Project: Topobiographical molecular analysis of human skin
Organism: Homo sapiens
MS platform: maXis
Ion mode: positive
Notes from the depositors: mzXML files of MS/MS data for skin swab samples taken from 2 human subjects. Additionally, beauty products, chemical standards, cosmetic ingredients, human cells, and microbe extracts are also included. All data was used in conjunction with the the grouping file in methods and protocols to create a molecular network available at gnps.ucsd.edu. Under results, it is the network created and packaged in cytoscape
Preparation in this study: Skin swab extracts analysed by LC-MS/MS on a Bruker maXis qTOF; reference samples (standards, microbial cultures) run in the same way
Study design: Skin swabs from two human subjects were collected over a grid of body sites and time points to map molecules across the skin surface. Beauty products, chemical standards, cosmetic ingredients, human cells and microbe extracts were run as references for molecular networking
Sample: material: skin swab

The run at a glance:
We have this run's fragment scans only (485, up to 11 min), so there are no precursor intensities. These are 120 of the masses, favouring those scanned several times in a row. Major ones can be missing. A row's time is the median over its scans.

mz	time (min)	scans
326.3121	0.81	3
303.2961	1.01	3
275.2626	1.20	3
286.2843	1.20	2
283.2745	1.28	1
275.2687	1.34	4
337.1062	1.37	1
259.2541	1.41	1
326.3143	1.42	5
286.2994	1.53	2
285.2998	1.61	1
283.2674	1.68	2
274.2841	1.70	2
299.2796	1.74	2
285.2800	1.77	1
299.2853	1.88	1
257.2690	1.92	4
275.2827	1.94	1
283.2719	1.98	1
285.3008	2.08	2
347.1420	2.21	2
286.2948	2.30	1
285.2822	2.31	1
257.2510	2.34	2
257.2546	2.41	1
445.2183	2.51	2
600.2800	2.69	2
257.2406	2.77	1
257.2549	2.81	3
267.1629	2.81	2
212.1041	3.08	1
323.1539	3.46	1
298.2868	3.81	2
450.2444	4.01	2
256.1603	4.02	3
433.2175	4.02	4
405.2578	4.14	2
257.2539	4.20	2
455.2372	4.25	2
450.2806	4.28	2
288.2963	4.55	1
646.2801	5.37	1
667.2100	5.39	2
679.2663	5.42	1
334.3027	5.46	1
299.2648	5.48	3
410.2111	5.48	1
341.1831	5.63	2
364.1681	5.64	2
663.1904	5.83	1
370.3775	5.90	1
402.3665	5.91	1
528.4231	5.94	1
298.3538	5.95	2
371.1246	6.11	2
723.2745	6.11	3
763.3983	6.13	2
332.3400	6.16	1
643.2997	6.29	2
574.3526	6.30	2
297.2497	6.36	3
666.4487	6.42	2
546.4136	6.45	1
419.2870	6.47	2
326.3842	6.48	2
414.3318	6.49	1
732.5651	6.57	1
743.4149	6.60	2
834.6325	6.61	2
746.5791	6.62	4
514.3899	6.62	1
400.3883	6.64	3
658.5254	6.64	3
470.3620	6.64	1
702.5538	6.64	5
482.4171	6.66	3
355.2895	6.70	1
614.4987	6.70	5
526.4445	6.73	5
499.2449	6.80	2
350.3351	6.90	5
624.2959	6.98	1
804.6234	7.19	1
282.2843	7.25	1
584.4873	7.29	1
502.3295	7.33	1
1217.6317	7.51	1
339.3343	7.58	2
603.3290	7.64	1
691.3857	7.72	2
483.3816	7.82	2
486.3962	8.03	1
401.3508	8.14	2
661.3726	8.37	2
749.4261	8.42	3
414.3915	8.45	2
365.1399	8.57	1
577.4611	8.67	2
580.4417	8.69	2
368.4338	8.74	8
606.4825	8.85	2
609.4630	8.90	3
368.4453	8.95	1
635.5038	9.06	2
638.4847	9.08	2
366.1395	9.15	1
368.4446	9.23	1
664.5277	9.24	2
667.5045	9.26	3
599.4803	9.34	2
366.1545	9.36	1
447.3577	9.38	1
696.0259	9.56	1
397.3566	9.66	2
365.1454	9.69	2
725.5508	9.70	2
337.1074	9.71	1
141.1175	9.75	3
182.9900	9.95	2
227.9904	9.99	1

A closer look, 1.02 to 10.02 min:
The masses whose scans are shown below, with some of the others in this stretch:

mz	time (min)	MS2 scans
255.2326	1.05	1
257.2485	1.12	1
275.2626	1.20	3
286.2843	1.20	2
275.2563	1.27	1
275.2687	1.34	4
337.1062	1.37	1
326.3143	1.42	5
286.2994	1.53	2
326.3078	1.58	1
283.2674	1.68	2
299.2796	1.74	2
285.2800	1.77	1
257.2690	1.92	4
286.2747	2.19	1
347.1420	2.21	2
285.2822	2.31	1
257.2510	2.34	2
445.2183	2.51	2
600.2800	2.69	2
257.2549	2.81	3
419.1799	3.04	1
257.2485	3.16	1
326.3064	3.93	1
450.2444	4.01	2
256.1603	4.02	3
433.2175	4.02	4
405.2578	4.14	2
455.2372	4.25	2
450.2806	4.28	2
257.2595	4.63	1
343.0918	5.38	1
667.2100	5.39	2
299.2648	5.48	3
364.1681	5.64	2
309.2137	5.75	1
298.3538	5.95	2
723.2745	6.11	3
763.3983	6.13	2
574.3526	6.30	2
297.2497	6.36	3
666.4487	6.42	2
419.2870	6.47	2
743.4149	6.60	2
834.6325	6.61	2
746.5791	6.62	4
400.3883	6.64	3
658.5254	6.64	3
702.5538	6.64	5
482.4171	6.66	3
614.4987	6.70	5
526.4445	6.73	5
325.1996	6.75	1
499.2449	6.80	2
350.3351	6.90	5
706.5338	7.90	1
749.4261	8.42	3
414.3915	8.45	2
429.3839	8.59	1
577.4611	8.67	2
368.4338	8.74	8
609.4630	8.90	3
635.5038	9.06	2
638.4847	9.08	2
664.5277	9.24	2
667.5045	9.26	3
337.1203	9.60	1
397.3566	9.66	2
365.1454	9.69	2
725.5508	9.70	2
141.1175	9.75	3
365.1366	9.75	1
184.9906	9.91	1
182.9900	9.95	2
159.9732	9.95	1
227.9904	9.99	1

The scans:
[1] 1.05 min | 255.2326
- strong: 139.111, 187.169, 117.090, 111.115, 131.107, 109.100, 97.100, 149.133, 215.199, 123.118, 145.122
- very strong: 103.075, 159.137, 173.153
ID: C16H31O2+; most likely C16H30O2 as [M+H]+. No structure assigned. Confidence 0.85.
Peak assignments:
  215.199: C13H27O2+ loss of C3H4
  187.169: C11H23O2+ loss of C5H8
  173.153: C10H21O2+ loss of C6H10
  159.137: C9H19O2+ loss of C7H12
  145.122: C8H17O2+ loss of C8H14
  139.111: C9H15O+ loss of C7H16O
  131.107: C7H15O2+ loss of C9H16
  123.118: C9H15+ loss of C7H16O2
  117.090: C6H13O2+ loss of C10H18
  111.115: C8H15+ loss of C8H16O2
  109.100: C8H13+ loss of C8H18O2
  103.075: C5H11O2+ loss of C11H20
  97.100: C7H13+ loss of C9H18O2
Structure candidates for C16H30O2 [M+H]+, most likely first:
  16-Hexadecanolide, O=C1CCCCCCCCCCCCCCCO1: 0.26
  15R-Hexadecanolide, CC1CCCCCCCCCCCCCC(=O)O1: 0.06
  none of these: 0.68

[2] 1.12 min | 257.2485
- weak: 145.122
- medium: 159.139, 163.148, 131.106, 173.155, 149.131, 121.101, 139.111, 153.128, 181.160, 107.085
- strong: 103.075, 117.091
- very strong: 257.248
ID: Best ion formula, uncertain: C16H33O2+. Confidence 0.80.
Peak assignments:
  257.248: precursor
  145.122: C8H17O2+ loss of C8H16
  139.111: C9H15O+
  131.106: C7H15O2+ loss of C9H18
  121.101: C9H13+
  117.091: C6H13O2+ loss of C10H20
  107.085: C8H11+
  103.075: C5H11O2+ loss of C11H22
Structure candidates for C16H32O2 [M+H]+, most likely first:
  Methyl pentadecanoate, CCCCCCCCCCCCCCC(=O)OC: 0.12
  none of these: 0.88

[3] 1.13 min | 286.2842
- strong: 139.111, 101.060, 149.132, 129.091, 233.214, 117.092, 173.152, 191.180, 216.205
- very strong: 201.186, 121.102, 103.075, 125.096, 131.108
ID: Best ion formula, uncertain: C18H37O2+. What was isolated is the M+1 isotope of that ion.

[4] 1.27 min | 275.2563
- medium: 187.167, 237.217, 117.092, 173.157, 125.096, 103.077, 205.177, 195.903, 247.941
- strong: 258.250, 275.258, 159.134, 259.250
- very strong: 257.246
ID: Best ion formula, uncertain: C16H35O3+. Another ion of the same compound would help confirm this. Confidence 0.61.
Peak assignments:
  275.258: precursor
  257.246: C16H33O2+ loss of H2O
  205.177: C11H25O3+ loss of C5H10
  187.167: C11H23O2+ loss of C5H12O
  125.096: C8H13O+

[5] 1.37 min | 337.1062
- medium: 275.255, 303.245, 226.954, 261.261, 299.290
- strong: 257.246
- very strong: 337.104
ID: Best ion formula, uncertain: C18H18NaO5+. Another ion of the same compound would help confirm this.

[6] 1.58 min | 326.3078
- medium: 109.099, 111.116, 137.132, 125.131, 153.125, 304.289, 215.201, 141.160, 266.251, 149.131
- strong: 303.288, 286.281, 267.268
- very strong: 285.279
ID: Best ion formula, uncertain: C20H40NO2+. Confidence 0.69.
Peak assignments:
  285.279: C18H37O2+ loss of C2H3N
  267.268: C18H35O+ loss of C2H5NO
  215.201: C13H27O2+ loss of C7H13N
  149.131: C11H17+
  137.132: C10H17+ loss of C10H23NO2
  125.131: C9H17+
  111.116: C8H15+
  109.099: C8H13+

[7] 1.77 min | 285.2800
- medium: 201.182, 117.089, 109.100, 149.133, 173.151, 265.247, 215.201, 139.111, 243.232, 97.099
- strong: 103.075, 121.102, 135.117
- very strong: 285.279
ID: Tentatively Methyl heptadecanoate, CCCCCCCCCCCCCCCCC(=O)OC or a related isomer (C18H36O2, [M+H]+). Confidence 0.58.
Peak assignments:
  285.279: precursor
  243.232: C15H31O2+ loss of C3H6
  215.201: C13H27O2+ loss of C5H10
  201.182: C12H25O2+ loss of C6H12
  173.151: C10H21O2+ loss of C8H16
  149.133: C11H17+
  139.111: C9H15O+
  135.117: C10H15+
  121.102: C9H13+
  117.089: C6H13O2+ loss of C12H24
  109.100: C8H13+
  103.075: C5H11O2+ loss of C13H26
  97.099: C7H13+ loss of C11H24O2
Structure candidates for C18H36O2 [M+H]+, most likely first:
  Methyl heptadecanoate, CCCCCCCCCCCCCCCCC(=O)OC: 0.06
  none of these: 0.94

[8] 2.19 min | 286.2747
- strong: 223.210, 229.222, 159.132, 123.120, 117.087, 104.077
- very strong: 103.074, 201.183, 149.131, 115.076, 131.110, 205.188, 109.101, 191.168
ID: Best ion formula, uncertain: C17H36NO2+.

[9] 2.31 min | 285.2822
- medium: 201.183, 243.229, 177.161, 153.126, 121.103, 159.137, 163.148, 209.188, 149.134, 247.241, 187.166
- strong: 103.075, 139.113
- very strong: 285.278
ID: C18H37O2+; most likely C18H36O2 as [M+H]+. No structure assigned. Confidence 0.94.
Peak assignments:
  285.278: precursor
  243.229: C15H31O2+ loss of C3H6
  201.183: C12H25O2+ loss of C6H12
  187.166: C11H23O2+ loss of C7H14
  159.137: C9H19O2+ loss of C9H18
  153.126: C10H17O+
  139.113: C9H15O+
  103.075: C5H11O2+ loss of C13H26
Structure candidates for C18H36O2 [M+H]+, most likely first:
  stearic acid, CCCCCCCCCCCCCCCCCC(=O)O: 0.08
  Methyl heptadecanoate, CCCCCCCCCCCCCCCCC(=O)OC: 0.04
  none of these: 0.88

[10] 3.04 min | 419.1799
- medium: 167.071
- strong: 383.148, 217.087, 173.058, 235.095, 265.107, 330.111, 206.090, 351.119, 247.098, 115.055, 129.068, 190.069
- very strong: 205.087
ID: Likely metal adduct ion. Confidence 0.55.

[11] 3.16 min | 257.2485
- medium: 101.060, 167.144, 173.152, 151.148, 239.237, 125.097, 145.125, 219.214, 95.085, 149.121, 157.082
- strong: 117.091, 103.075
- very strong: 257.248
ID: Composition C16H33O2+; not identified further.

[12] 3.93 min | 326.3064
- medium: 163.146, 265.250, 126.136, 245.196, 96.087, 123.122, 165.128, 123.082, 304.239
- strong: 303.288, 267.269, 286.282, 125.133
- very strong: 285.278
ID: Best ion formula, uncertain: C20H40NO2+. Confidence 0.87.
Peak assignments:
  285.278: C18H37O2+ loss of C2H3N
  267.269: C18H35O+ loss of C2H5NO
  265.250: C18H33O+ loss of C2H7NO
  165.128: C11H17O+
  163.146: C12H19+
  125.133: C9H17+

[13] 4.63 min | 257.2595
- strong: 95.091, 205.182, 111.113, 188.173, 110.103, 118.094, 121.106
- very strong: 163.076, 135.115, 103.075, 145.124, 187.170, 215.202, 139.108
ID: Best ion formula, uncertain: C15H33N2O+. This scan alone may not settle the call. Some main peaks are unassigned, so the spectrum may be mixed.

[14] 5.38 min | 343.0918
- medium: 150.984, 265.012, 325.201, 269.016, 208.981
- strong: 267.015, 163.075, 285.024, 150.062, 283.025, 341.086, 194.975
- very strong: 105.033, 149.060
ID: Reads as calcium adduct ion (CaC14H23O5S+). Confidence 0.53.

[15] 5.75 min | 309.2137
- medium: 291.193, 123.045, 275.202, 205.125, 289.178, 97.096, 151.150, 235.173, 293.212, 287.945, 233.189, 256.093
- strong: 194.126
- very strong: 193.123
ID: Best ion formula, uncertain: C17H29N2O3+. This scan alone may not settle the call. Confidence 0.74.
Peak assignments:
  233.189: C16H25O+ loss of CH4N2O2
  193.123: C12H17O2+ loss of C5H12N2O
  123.045: C7H7O2+ loss of C10H22N2O

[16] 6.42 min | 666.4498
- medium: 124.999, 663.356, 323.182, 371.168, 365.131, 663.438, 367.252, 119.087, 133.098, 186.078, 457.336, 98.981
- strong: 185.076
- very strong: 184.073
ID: Best ion formula, uncertain: C37H65NO7P+. Confidence 0.65.
Peak assignments:
  124.999: C2H6O4P+

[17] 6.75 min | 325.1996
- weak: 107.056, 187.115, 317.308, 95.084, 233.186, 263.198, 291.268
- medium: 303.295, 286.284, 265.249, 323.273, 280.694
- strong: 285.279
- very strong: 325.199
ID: Composition C16H30NaO5+; not identified further. Another ion of the same compound would help confirm this.

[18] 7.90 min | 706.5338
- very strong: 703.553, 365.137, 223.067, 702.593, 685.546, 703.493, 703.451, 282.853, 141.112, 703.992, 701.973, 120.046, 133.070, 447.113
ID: Best ion formula, uncertain: C38H77NO8P+. This scan alone may not settle the call.

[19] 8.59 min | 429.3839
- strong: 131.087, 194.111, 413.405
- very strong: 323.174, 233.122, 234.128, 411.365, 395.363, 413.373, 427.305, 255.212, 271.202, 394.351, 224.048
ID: Best ion formula, uncertain: C28H49N2O+. Another ion of the same compound would help confirm this.

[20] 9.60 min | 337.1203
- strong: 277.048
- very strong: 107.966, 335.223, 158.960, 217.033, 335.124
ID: Best ion formula, uncertain: C16H23ClNaO4+. Another ion of the same compound would help confirm this.

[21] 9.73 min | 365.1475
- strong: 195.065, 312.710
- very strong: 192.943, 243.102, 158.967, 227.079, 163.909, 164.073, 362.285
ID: Best ion formula, uncertain: C19H22N2NaO4+. Another ion of the same compound would help confirm this.

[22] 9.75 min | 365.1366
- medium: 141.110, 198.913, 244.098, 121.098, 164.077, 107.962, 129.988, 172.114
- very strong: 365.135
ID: Composition C20H22NaO5+; not identified further. Another ion of the same compound would help confirm this.

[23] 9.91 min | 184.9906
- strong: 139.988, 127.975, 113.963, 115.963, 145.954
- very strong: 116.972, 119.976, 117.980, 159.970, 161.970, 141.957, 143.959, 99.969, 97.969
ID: Likely inorganic or metal-containing ion. This scan alone may not settle the call. Confidence 0.55.

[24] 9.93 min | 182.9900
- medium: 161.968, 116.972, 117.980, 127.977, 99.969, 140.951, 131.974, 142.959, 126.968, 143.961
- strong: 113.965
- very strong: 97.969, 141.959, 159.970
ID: Likely inorganic or metal-containing ion. Confidence 0.80.

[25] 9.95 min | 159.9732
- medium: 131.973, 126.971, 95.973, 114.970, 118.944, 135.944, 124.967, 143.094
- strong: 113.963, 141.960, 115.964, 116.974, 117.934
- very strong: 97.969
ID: Likely inorganic or metal-containing ion. This scan alone may not settle the call. Confidence 0.65.

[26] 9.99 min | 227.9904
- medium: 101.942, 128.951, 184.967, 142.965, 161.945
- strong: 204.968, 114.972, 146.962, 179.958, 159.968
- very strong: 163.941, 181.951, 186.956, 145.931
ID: Likely inorganic or metal-containing ion. This scan alone may not settle the call. Confidence 0.64.

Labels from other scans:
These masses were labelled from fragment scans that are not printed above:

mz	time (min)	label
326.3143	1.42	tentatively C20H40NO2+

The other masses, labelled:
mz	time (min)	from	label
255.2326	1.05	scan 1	probably C16H30O2 [M+H]+
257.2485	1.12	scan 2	tentatively C16H33O2+
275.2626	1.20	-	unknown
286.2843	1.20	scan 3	perhaps an isotope peak of C18H37O2+
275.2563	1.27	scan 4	tentatively C16H35O3+
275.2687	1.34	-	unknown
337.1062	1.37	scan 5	tentatively C18H18NaO5+
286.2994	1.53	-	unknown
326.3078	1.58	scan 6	tentatively C20H40NO2+
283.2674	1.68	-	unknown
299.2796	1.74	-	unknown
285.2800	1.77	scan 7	tentatively Methyl heptadecanoate or an isomer, C18H36O2 [M+H]+, often an added standard
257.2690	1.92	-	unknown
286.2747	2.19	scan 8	tentatively C17H36NO2+
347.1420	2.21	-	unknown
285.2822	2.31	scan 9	probably C18H36O2 [M+H]+
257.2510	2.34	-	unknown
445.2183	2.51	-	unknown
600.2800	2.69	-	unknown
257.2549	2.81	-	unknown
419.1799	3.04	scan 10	probably a metal adduct ion
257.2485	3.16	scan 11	probably C16H33O2+
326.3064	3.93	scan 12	tentatively C20H40NO2+
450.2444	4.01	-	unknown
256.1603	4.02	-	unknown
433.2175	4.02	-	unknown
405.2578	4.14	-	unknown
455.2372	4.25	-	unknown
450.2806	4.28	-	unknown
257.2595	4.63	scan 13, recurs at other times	tentatively C15H33N2O+ (the spectrum may be mixed) (perhaps background, or a peak's tail)
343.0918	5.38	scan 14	probably a calcium adduct ion
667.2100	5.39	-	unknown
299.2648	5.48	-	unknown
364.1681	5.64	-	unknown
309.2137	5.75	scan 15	tentatively C17H29N2O3+
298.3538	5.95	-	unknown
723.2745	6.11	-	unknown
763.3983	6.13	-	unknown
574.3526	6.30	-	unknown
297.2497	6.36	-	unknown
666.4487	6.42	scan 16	tentatively C37H65NO7P+
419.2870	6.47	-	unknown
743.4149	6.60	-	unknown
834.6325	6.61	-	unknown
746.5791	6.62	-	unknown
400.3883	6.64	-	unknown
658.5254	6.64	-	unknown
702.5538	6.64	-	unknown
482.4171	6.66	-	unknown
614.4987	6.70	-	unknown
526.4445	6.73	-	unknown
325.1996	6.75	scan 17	probably C16H30NaO5+
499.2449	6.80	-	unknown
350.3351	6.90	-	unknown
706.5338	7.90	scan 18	tentatively C38H77NO8P+
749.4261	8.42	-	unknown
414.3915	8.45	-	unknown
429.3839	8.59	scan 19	tentatively C28H49N2O+
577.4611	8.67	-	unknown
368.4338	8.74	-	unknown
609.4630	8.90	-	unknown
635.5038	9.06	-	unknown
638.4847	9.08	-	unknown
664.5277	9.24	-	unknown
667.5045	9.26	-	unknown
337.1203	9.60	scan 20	tentatively C16H23ClNaO4+
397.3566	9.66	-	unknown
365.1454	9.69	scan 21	tentatively C19H22N2NaO4+
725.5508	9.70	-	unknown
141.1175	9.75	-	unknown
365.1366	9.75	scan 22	probably C20H22NaO5+
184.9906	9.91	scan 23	probably an inorganic or metal-containing ion
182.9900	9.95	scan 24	probably an inorganic or metal-containing ion
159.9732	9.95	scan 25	probably an inorganic or metal-containing ion
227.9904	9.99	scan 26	probably an inorganic or metal-containing ion